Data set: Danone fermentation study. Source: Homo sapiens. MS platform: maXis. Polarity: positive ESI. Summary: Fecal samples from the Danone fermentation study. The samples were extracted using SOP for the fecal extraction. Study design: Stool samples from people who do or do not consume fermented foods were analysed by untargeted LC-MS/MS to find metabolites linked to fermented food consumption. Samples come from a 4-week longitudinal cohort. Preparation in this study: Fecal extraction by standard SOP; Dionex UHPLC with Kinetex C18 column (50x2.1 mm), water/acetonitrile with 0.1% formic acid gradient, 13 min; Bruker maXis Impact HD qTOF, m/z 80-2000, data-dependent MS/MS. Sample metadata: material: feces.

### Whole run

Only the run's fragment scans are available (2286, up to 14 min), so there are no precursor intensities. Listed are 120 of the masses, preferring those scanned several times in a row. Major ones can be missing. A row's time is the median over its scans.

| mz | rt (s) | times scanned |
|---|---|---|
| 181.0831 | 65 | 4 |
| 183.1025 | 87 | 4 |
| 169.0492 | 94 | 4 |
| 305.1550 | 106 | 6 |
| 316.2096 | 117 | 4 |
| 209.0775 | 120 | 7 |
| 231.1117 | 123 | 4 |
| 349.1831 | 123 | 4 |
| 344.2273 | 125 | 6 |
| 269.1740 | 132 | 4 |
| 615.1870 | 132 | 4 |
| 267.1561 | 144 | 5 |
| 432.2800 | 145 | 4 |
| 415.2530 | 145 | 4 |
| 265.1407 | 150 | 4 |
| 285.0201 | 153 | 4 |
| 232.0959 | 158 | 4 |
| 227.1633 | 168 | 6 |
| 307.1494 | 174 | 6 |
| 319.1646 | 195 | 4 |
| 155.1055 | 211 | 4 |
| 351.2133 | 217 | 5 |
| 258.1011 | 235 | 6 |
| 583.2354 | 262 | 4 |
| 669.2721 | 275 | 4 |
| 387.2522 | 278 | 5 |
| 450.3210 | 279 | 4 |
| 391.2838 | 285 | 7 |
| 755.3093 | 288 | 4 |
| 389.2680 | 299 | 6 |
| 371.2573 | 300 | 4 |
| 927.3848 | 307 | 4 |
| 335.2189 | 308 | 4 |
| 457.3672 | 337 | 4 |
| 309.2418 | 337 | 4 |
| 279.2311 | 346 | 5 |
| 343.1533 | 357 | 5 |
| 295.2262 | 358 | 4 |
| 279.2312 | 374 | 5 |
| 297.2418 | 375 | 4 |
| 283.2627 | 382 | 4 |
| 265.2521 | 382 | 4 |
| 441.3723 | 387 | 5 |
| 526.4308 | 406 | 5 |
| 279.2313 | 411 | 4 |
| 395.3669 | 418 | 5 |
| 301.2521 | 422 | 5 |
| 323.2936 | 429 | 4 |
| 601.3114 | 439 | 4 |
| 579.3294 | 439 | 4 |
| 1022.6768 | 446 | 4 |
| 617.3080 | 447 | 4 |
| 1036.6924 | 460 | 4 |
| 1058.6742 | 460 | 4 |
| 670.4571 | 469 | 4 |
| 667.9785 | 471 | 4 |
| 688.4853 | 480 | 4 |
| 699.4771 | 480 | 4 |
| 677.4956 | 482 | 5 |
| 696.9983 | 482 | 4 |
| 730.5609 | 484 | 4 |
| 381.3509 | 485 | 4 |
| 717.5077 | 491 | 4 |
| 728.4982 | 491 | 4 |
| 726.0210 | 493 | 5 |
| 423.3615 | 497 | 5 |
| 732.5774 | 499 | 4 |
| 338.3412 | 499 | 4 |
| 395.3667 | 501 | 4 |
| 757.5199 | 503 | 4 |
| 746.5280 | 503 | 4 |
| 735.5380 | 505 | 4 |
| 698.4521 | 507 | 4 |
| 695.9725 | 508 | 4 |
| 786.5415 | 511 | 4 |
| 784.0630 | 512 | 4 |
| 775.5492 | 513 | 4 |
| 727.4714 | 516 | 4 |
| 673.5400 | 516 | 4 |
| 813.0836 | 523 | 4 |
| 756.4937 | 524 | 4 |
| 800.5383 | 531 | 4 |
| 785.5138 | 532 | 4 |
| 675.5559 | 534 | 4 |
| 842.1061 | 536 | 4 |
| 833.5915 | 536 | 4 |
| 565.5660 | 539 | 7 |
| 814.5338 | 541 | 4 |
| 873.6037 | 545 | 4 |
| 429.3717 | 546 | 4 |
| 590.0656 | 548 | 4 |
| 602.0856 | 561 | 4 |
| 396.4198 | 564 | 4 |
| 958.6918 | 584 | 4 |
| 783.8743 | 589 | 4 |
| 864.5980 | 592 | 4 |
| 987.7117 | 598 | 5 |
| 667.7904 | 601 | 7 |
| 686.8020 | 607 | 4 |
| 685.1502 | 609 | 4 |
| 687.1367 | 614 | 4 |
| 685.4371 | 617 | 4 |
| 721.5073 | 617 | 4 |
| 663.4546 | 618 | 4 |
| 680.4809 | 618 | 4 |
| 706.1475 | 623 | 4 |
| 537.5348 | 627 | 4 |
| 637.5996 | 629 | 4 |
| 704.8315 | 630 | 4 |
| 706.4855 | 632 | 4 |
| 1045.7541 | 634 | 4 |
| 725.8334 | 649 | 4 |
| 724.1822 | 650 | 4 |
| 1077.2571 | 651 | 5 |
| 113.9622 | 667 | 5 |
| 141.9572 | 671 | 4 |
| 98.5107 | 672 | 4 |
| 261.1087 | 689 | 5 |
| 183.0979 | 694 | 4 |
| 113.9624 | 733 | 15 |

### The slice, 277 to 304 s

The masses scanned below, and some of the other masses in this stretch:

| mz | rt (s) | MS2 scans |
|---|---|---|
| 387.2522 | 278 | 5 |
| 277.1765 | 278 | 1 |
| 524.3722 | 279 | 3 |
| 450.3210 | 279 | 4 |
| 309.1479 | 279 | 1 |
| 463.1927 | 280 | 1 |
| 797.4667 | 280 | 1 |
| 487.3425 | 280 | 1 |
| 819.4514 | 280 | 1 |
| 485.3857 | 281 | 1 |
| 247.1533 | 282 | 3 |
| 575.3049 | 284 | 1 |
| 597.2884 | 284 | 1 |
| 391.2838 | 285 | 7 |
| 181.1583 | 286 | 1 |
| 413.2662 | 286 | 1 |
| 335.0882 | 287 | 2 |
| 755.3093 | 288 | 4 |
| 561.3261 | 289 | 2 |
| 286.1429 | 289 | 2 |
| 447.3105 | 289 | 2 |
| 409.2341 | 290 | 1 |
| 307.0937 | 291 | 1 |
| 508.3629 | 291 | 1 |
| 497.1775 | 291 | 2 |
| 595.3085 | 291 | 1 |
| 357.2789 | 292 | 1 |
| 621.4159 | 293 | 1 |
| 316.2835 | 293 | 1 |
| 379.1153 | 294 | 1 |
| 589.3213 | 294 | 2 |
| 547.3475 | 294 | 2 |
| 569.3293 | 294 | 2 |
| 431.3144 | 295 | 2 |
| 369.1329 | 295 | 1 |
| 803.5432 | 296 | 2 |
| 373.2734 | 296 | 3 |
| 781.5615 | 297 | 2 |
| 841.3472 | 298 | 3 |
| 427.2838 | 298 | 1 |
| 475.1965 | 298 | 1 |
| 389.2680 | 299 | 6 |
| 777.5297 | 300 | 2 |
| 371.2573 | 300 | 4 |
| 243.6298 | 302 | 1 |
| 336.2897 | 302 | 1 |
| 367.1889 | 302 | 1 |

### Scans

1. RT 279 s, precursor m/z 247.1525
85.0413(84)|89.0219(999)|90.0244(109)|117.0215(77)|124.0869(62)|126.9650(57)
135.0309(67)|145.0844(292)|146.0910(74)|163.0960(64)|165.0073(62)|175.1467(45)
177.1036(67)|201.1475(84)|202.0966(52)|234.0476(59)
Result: C12H23O5+; most likely C12H22O5 as [M+H]+. No structure assigned. A better scan would help confirm this.
Peak assignments: 89.0219 = C3H5O3+; 145.0844 = C7H13O3+; 163.0960 = C7H15O4+; 201.1475 = C11H21O3+
Structure candidates for C12H22O5 [M+H]+, most likely first: butyl 2-(2-butoxy-2-oxoethoxy)acetate, CCCCOC(=O)COCC(=O)OCCCC, p=0.28; dibutyl (s)-malate, CCCCOC(=O)CC(O)C(=O)OCCCC, p=0.14; not listed, p=0.58

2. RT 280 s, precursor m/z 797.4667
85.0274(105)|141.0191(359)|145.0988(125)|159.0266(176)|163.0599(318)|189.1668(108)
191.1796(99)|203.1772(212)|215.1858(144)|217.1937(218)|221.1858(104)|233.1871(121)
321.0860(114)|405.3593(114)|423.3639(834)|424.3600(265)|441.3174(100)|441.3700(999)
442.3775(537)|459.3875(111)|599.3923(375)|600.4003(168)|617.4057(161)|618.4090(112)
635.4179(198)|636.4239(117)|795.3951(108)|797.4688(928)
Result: [M+H]+ of C42H68O14; a weak lead is Soyasaponin III, CC1(C)CC(O)C2(C)CCC3(C)C(=CCC4C5(C)CCC(OC6OC(C(=O)O)C(O)C(O)C6OC6OC(CO)C(O)C(O)C6O)C(C)(CO)C5CCC43C)C2C1 or something close to it. A better scan would help confirm this.
Peak assignments: 85.0274 = C4H5O2+; 163.0599 = C6H11O5+; 191.1796 = C14H23+; 203.1772 = C15H23+; 217.1937 = C16H25+; 233.1871 = C16H25O+; 441.3174 = C25H45O6+; 441.3700 = C30H49O2+; 442.3775 = C30H50O2+•; 617.4057 = C29H61O13+; 618.4090 = C36H58O8+•; 797.4688 = C42H69O14+ (precursor)
Structure candidates for C42H68O14 [M+H]+, most likely first: Soyasaponin III, CC1(C)CC(O)C2(C)CCC3(C)C(=CCC4C5(C)CCC(OC6OC(C(=O)O)C(O)C(O)C6OC6OC(CO)C(O)C(O)C6O)C(C)(CO)C5CCC43C)C2C1, p=0.34; CC1(C)CC2C3=CCC4C5(C)CCC(OC6OC(C(=O)O)C(O)C(O)C6OC6OC(CO)C(O)C(O)C6O)C(C)(CO)C5CCC4(C)C3(C)CCC2(C)CC1O, p=0.12; not listed, p=0.54

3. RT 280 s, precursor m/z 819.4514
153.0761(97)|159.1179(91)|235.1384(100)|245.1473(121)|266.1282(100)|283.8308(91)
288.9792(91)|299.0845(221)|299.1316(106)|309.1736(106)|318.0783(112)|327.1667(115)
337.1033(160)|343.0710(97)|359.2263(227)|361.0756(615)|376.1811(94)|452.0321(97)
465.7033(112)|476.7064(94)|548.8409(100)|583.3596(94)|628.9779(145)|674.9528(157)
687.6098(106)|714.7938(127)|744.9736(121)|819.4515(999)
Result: Comes out with scan 2, and together they fit one molecule, C42H68O14, as [M+H]+ there and [M+Na]+ here. So this ion is probably C42H68NaO14+.

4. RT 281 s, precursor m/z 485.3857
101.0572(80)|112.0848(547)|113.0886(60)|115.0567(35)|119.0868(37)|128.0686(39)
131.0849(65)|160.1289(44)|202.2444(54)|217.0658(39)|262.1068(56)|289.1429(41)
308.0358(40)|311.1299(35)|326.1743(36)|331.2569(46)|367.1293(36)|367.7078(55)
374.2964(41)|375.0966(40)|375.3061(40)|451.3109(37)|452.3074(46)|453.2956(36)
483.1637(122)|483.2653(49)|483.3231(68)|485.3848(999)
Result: Small ions: 131.0849 C10H11+. Formula: undetermined. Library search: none.

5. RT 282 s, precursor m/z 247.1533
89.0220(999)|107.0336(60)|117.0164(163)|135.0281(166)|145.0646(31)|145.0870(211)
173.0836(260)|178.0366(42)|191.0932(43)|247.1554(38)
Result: C12H23O5+; most likely C12H22O5 as [M+H]+. No structure assigned. A better scan would help confirm this.
Peak assignments: 89.0220 = C3H5O3+; 107.0336 = C3H7O4+; 117.0164 = C4H5O4+; 135.0281 = C4H7O5+
Structure candidates for C12H22O5 [M+H]+, most likely first: dibutyl (s)-malate, CCCCOC(=O)CC(O)C(=O)OCCCC, p=0.17; butyl 2-(2-butoxy-2-oxoethoxy)acetate, CCCCOC(=O)COCC(=O)OCCCC, p=0.05; not listed, p=0.78

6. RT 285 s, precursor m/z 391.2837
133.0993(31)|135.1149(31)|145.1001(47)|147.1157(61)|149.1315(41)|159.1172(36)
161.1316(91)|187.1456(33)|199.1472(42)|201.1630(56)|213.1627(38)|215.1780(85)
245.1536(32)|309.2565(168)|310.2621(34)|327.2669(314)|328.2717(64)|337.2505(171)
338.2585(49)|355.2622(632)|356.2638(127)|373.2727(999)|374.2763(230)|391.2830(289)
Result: Tentatively 12-Ketolithocholic acid, CC(CCC(=O)O)C1CCC2C3CCC4CC(O)CCC4(C)C3CC(=O)C12C (C24H38O4, [M+H]+).
Peak assignments: 145.1001 = C11H13+; 147.1157 = C11H15+; 149.1315 = C11H17+; 161.1316 = C12H17+; 199.1472 = C15H19+; 201.1630 = C15H21+; 215.1780 = C16H23+; 309.2565 = C23H33+; 327.2669 = C23H35O+; 337.2505 = C24H33O+; 355.2622 = C24H35O2+; 373.2727 = C24H37O3+; 391.2830 = C24H39O4+ (precursor)
Structure candidates for C24H38O4 [M+H]+, most likely first: 12-Ketolithocholic acid, CC(CCC(=O)O)C1CCC2C3CCC4CC(O)CCC4(C)C3CC(=O)C12C, p=0.59; CC(CCC(=O)O)C1CCC2C3CCC4CCCCC4(C)C3C(=O)C(O)C12C, p=0.07; 3beta-Hydroxy-11-oxo-5beta-cholan-24-oic Acid, CC(CCC(=O)O)C1CCC2C3CCC4CC(O)CCC4(C)C3C(=O)CC12C, p=0.04; 3a,7k-chenodeoxy-cholic-acid, CC(CCC(=O)O)C1CCC2C3C(=O)CC4CC(O)CCC4(C)C3CCC12C, p=0.04; 7beta-Hydroxy-12-oxo-5beta-cholan-24-oic Acid, CC(CCC(=O)O)C1CCC2C3C(O)CC4CCCCC4(C)C3CC(=O)C12C, p=0.04; not listed, p=0.22

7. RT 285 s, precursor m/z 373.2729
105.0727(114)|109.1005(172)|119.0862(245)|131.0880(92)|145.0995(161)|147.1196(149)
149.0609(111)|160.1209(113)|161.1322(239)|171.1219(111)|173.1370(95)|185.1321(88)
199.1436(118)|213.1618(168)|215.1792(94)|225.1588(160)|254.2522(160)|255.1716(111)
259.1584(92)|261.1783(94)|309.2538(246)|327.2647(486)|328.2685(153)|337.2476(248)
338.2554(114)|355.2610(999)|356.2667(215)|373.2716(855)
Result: Composition C24H37O3+; not identified further.
Peak assignments: 109.1005 = C8H13+; 145.0995 = C11H13+; 161.1322 = C12H17+; 185.1321 = C14H17+; 213.1618 = C16H21+; 215.1792 = C16H23+; 255.1716 = C18H23O+; 309.2538 = C23H33+; 327.2647 = C23H35O+; 355.2610 = C24H35O2+

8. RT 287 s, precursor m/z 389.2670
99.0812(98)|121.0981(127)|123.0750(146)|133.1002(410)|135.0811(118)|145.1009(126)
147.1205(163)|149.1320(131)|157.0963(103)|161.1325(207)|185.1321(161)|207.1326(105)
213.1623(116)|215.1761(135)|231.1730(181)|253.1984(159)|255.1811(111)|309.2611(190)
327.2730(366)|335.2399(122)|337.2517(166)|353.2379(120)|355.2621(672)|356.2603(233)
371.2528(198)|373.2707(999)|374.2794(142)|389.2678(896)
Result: Ion formula probably C24H37O4+.

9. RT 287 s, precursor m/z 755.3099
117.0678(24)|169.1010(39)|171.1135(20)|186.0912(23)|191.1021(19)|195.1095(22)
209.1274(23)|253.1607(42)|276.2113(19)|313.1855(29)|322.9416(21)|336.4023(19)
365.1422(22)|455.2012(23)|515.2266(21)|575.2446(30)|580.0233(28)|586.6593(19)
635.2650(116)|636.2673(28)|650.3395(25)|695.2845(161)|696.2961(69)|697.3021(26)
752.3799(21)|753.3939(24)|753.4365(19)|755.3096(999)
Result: Composition C34H52NaO17+; not identified further. A better scan would help confirm this.
Peak assignments: 169.1010 = C13H13+; 191.1021 = C10H16NaO2+; 313.1855 = C13H29O8+; 365.1422 = C15H25O10+; 455.2012 = C24H32NaO7+; 575.2446 = C28H40NaO11+; 695.2845 = C32H48NaO15+; 755.3096 = C34H52NaO17+ (precursor)

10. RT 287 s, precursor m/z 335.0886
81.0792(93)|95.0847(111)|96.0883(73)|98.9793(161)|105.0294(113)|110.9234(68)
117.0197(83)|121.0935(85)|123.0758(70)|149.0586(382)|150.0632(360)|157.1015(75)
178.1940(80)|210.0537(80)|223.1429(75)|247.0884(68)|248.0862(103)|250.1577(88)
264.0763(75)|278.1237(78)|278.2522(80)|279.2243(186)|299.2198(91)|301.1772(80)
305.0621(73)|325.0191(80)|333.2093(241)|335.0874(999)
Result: Ion formula probably C18H16NaO5+.

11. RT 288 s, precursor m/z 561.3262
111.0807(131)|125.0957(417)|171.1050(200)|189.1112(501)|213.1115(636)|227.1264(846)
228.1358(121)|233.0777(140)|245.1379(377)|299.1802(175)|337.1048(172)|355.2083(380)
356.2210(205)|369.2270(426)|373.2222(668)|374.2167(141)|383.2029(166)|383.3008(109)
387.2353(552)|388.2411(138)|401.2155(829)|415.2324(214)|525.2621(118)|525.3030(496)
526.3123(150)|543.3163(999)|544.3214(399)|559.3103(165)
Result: Ion formula probably C28H49O11+.
Peak assignments: 111.0807 = C7H11O+; 125.0957 = C8H13O+; 189.1112 = C9H17O4+; 213.1115 = C11H17O4+; 227.1264 = C12H19O4+; 233.0777 = C13H13O4+; 245.1379 = C12H21O5+; 355.2083 = C19H31O6+; 369.2270 = C20H33O6+; 373.2222 = C19H33O7+; 383.2029 = C20H31O7+; 387.2353 = C20H35O7+; 401.2155 = C20H33O8+; 415.2324 = C21H35O8+; 525.3030 = C28H45O9+; 526.3123 = C28H46O9+•; 543.3163 = C28H47O10+

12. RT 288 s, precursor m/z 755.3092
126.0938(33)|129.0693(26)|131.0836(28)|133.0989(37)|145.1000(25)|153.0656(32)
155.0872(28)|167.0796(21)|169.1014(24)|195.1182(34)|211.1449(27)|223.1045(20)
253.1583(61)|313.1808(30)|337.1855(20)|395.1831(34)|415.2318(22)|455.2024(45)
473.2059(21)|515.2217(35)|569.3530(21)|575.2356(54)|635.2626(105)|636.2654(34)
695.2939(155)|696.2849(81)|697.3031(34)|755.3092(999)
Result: Composition C34H52NaO17+; not identified further. A better scan would help confirm this.

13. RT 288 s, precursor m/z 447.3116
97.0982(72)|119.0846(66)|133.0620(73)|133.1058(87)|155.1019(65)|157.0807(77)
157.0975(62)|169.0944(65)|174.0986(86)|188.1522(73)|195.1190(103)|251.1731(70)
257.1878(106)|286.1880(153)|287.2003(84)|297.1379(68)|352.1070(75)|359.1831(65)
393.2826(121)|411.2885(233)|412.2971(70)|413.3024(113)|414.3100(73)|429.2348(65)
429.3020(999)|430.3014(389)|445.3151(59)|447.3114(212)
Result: Composition C27H43O5+; not identified further. A better scan would help confirm this.

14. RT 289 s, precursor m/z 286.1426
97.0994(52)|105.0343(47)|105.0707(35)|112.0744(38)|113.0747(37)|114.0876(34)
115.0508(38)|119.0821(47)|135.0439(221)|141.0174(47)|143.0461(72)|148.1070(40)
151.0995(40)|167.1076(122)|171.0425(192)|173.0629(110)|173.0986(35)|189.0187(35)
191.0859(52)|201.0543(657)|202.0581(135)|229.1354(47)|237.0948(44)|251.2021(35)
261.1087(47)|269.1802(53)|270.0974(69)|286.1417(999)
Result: Composition C17H20NO3+; not identified further.
Peak assignments: 112.0744 = C6H10NO+; 135.0439 = C8H7O2+; 171.0425 = C11H7O2+; 201.0543 = C12H9O3+; 286.1417 = C17H20NO3+ (precursor)

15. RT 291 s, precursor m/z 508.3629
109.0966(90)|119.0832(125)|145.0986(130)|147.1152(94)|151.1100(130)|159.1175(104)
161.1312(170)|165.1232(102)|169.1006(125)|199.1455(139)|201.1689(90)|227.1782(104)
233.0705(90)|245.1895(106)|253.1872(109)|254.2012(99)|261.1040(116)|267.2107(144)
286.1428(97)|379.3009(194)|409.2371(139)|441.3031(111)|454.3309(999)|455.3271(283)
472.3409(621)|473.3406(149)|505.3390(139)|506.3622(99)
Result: C29H50NO6+; most likely C29H49NO6 as [M+H]+. No structure assigned.
Peak assignments: 147.1152 = C11H15+; 151.1100 = C10H15O+; 161.1312 = C12H17+; 169.1006 = C13H13+; 199.1455 = C15H19+; 227.1782 = C17H23+; 245.1895 = C17H25O+; 267.2107 = C20H27+; 379.3009 = C20H43O6+; 441.3031 = C24H43NO6+•; 454.3309 = C29H44NO3+; 472.3409 = C29H46NO4+

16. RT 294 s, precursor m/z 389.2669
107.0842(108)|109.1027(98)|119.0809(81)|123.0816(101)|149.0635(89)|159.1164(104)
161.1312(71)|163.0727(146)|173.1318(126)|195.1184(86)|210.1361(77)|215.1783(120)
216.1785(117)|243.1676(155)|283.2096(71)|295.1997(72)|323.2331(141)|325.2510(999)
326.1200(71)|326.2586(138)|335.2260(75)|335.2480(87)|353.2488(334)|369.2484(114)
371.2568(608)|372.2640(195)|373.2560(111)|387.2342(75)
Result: Composition C24H37O4+; not identified further.
Peak assignments: 107.0842 = C8H11+; 159.1164 = C12H15+; 161.1312 = C12H17+; 173.1318 = C13H17+; 215.1783 = C16H23+; 323.2331 = C23H31O+; 325.2510 = C23H33O+; 326.2586 = C23H34O+•; 371.2568 = C24H35O3+; 372.2640 = C24H36O3+•
Structure candidates for C24H36O4 [M+H]+, most likely first: 3,12-Diketocholanic acid, CC(CCC(=O)O)C1CCC2C3CCC4CC(=O)CCC4(C)C3CC(=O)C12C, p=0.11; not listed, p=0.89

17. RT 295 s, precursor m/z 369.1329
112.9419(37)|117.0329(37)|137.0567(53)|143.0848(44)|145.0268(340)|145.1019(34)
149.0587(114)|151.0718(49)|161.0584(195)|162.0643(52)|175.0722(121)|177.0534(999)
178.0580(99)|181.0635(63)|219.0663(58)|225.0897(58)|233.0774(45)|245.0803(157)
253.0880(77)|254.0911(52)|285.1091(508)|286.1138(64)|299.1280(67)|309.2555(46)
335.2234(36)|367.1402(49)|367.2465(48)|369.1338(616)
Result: C21H20O6, [M+H]+: curcumin or an isomer (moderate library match). COc1cc(C=CC(=O)CC(=O)C=Cc2ccc(O)c(OC)c2)ccc1O Ambiguous: COc1ccc(C=CC(=O)CC(=O)C=Cc2cccc(O)c2OC)cc1O fits too.
Peak assignments: 145.0268 = C9H5O2+; 149.0587 = C9H9O2+; 161.0584 = C10H9O2+; 177.0534 = C10H9O3+; 225.0897 = C15H13O2+; 245.0803 = C14H13O4+; 285.1091 = C17H17O4+; 299.1280 = C18H19O4+; 369.1338 = C21H21O6+ (precursor)

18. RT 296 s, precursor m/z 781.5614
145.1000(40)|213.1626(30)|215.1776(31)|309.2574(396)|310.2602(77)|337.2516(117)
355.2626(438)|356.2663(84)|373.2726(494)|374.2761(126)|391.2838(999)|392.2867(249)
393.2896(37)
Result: Composition C48H77O8+; not identified further. Class: Steroids and steroid derivatives.
Peak assignments: 145.1000 = C11H13+; 309.2574 = C23H33+; 337.2516 = C24H33O+; 355.2626 = C24H35O2+; 373.2726 = C24H37O3+; 391.2838 = C24H39O4+

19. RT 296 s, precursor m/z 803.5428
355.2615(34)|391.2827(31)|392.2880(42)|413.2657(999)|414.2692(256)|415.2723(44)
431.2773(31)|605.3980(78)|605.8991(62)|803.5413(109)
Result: Composition C48H76NaO8+; not identified further.

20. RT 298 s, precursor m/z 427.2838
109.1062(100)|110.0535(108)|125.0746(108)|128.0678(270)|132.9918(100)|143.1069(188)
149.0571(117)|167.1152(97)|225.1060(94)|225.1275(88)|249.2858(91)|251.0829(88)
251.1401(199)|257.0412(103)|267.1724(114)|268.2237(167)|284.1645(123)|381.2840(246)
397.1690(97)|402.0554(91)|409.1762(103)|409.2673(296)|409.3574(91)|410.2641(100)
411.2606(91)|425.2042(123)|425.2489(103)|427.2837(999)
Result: Ion formula probably C27H39O4+.

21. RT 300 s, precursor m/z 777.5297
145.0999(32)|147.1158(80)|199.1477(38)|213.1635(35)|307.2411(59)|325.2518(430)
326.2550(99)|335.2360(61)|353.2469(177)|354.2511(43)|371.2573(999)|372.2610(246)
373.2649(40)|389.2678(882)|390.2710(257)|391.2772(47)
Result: Composition C48H73O8+; not identified further. Class: Steroids and steroid derivatives.
Peak assignments: 147.1158 = C11H15+; 307.2411 = C23H31+; 325.2518 = C23H33O+; 335.2360 = C24H31O+; 353.2469 = C24H33O2+; 371.2573 = C24H35O3+; 389.2678 = C24H37O4+

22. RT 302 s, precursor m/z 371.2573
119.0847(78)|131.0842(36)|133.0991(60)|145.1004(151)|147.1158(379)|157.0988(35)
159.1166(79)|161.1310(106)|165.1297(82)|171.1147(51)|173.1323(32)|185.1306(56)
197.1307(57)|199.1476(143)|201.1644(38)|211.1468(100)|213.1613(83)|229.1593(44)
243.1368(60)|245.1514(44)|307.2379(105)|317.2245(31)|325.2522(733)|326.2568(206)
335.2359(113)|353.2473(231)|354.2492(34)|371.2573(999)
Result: Composition C24H35O3+; not identified further.
Peak assignments: 119.0847 = C9H11+; 131.0842 = C10H11+; 145.1004 = C11H13+; 147.1158 = C11H15+; 159.1166 = C12H15+; 161.1310 = C12H17+; 171.1147 = C13H15+; 173.1323 = C13H17+; 185.1306 = C14H17+; 197.1307 = C15H17+; 199.1476 = C15H19+; 211.1468 = C16H19+; 213.1613 = C16H21+; 243.1368 = C16H19O2+; 245.1514 = C16H21O2+; 307.2379 = C23H31+; 317.2245 = C24H29+; 325.2522 = C23H33O+; 335.2359 = C24H31O+; 353.2473 = C24H33O2+; 371.2573 = C24H35O3+ (precursor)

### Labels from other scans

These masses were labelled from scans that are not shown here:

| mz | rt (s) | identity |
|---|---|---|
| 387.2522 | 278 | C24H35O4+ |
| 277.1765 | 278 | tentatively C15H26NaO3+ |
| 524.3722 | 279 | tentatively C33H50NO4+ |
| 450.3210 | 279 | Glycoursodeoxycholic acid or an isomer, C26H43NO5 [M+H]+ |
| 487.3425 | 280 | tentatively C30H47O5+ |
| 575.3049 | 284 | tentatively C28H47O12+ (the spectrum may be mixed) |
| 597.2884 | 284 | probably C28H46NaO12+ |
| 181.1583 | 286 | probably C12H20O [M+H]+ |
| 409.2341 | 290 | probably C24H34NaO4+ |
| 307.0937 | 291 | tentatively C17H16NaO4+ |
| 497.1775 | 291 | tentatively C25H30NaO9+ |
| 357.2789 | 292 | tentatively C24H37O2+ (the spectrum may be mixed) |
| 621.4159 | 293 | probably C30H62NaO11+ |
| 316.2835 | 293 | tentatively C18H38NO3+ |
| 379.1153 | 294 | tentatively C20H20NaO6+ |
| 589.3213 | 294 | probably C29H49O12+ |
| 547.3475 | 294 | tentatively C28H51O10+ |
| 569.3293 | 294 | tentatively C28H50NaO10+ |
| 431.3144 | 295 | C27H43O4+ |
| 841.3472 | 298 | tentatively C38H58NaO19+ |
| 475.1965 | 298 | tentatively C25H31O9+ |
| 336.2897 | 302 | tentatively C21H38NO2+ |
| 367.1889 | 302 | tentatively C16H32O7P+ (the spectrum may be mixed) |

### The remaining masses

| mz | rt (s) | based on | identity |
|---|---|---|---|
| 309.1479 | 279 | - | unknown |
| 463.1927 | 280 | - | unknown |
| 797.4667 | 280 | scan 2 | tentatively Soyasaponin III or an isomer, C42H68O14 [M+H]+ |
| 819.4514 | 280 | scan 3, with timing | probably [M+Na]+ of the molecule that gives 797.4667 (tentatively Soyasaponin III or an isomer) |
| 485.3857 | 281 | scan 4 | unknown |
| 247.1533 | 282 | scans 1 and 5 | probably C12H22O5 [M+H]+ |
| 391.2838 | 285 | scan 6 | tentatively 12-Ketolithocholic acid, C24H38O4 [M+H]+ |
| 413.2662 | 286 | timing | probably [M+Na]+ of the molecule that gives 391.2838 (tentatively 12-Ketolithocholic acid) |
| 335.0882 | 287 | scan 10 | tentatively C18H16NaO5+ |
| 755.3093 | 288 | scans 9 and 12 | probably C34H52NaO17+ |
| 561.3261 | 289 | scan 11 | tentatively C28H49O11+ |
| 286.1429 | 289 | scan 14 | C17H20NO3+ |
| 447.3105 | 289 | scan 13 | probably C27H43O5+ |
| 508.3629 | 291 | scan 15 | probably C29H49NO6 [M+H]+ |
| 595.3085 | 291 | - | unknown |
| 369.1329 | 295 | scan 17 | tentatively curcumin or an isomer, C21H20O6 [M+H]+ |
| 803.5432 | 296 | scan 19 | C48H76NaO8+ |
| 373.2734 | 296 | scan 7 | C24H37O3+ |
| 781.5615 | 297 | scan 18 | C48H77O8+ |
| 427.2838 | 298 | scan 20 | tentatively C27H39O4+ |
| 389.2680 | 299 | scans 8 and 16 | tentatively C24H37O4+ |
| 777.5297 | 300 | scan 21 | C48H73O8+ |
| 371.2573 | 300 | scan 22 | C24H35O3+ |
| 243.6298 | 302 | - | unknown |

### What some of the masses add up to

- At 280 s, 2 masses probably come from one molecule, tentatively Soyasaponin III or an isomer (C42H68O14): 797.4667 [M+H]+ and 819.4514 [M+Na]+.
- At 285 s, 2 masses probably come from one molecule, tentatively 12-Ketolithocholic acid (C24H38O4): 391.2838 [M+H]+ and 413.2662 [M+Na]+.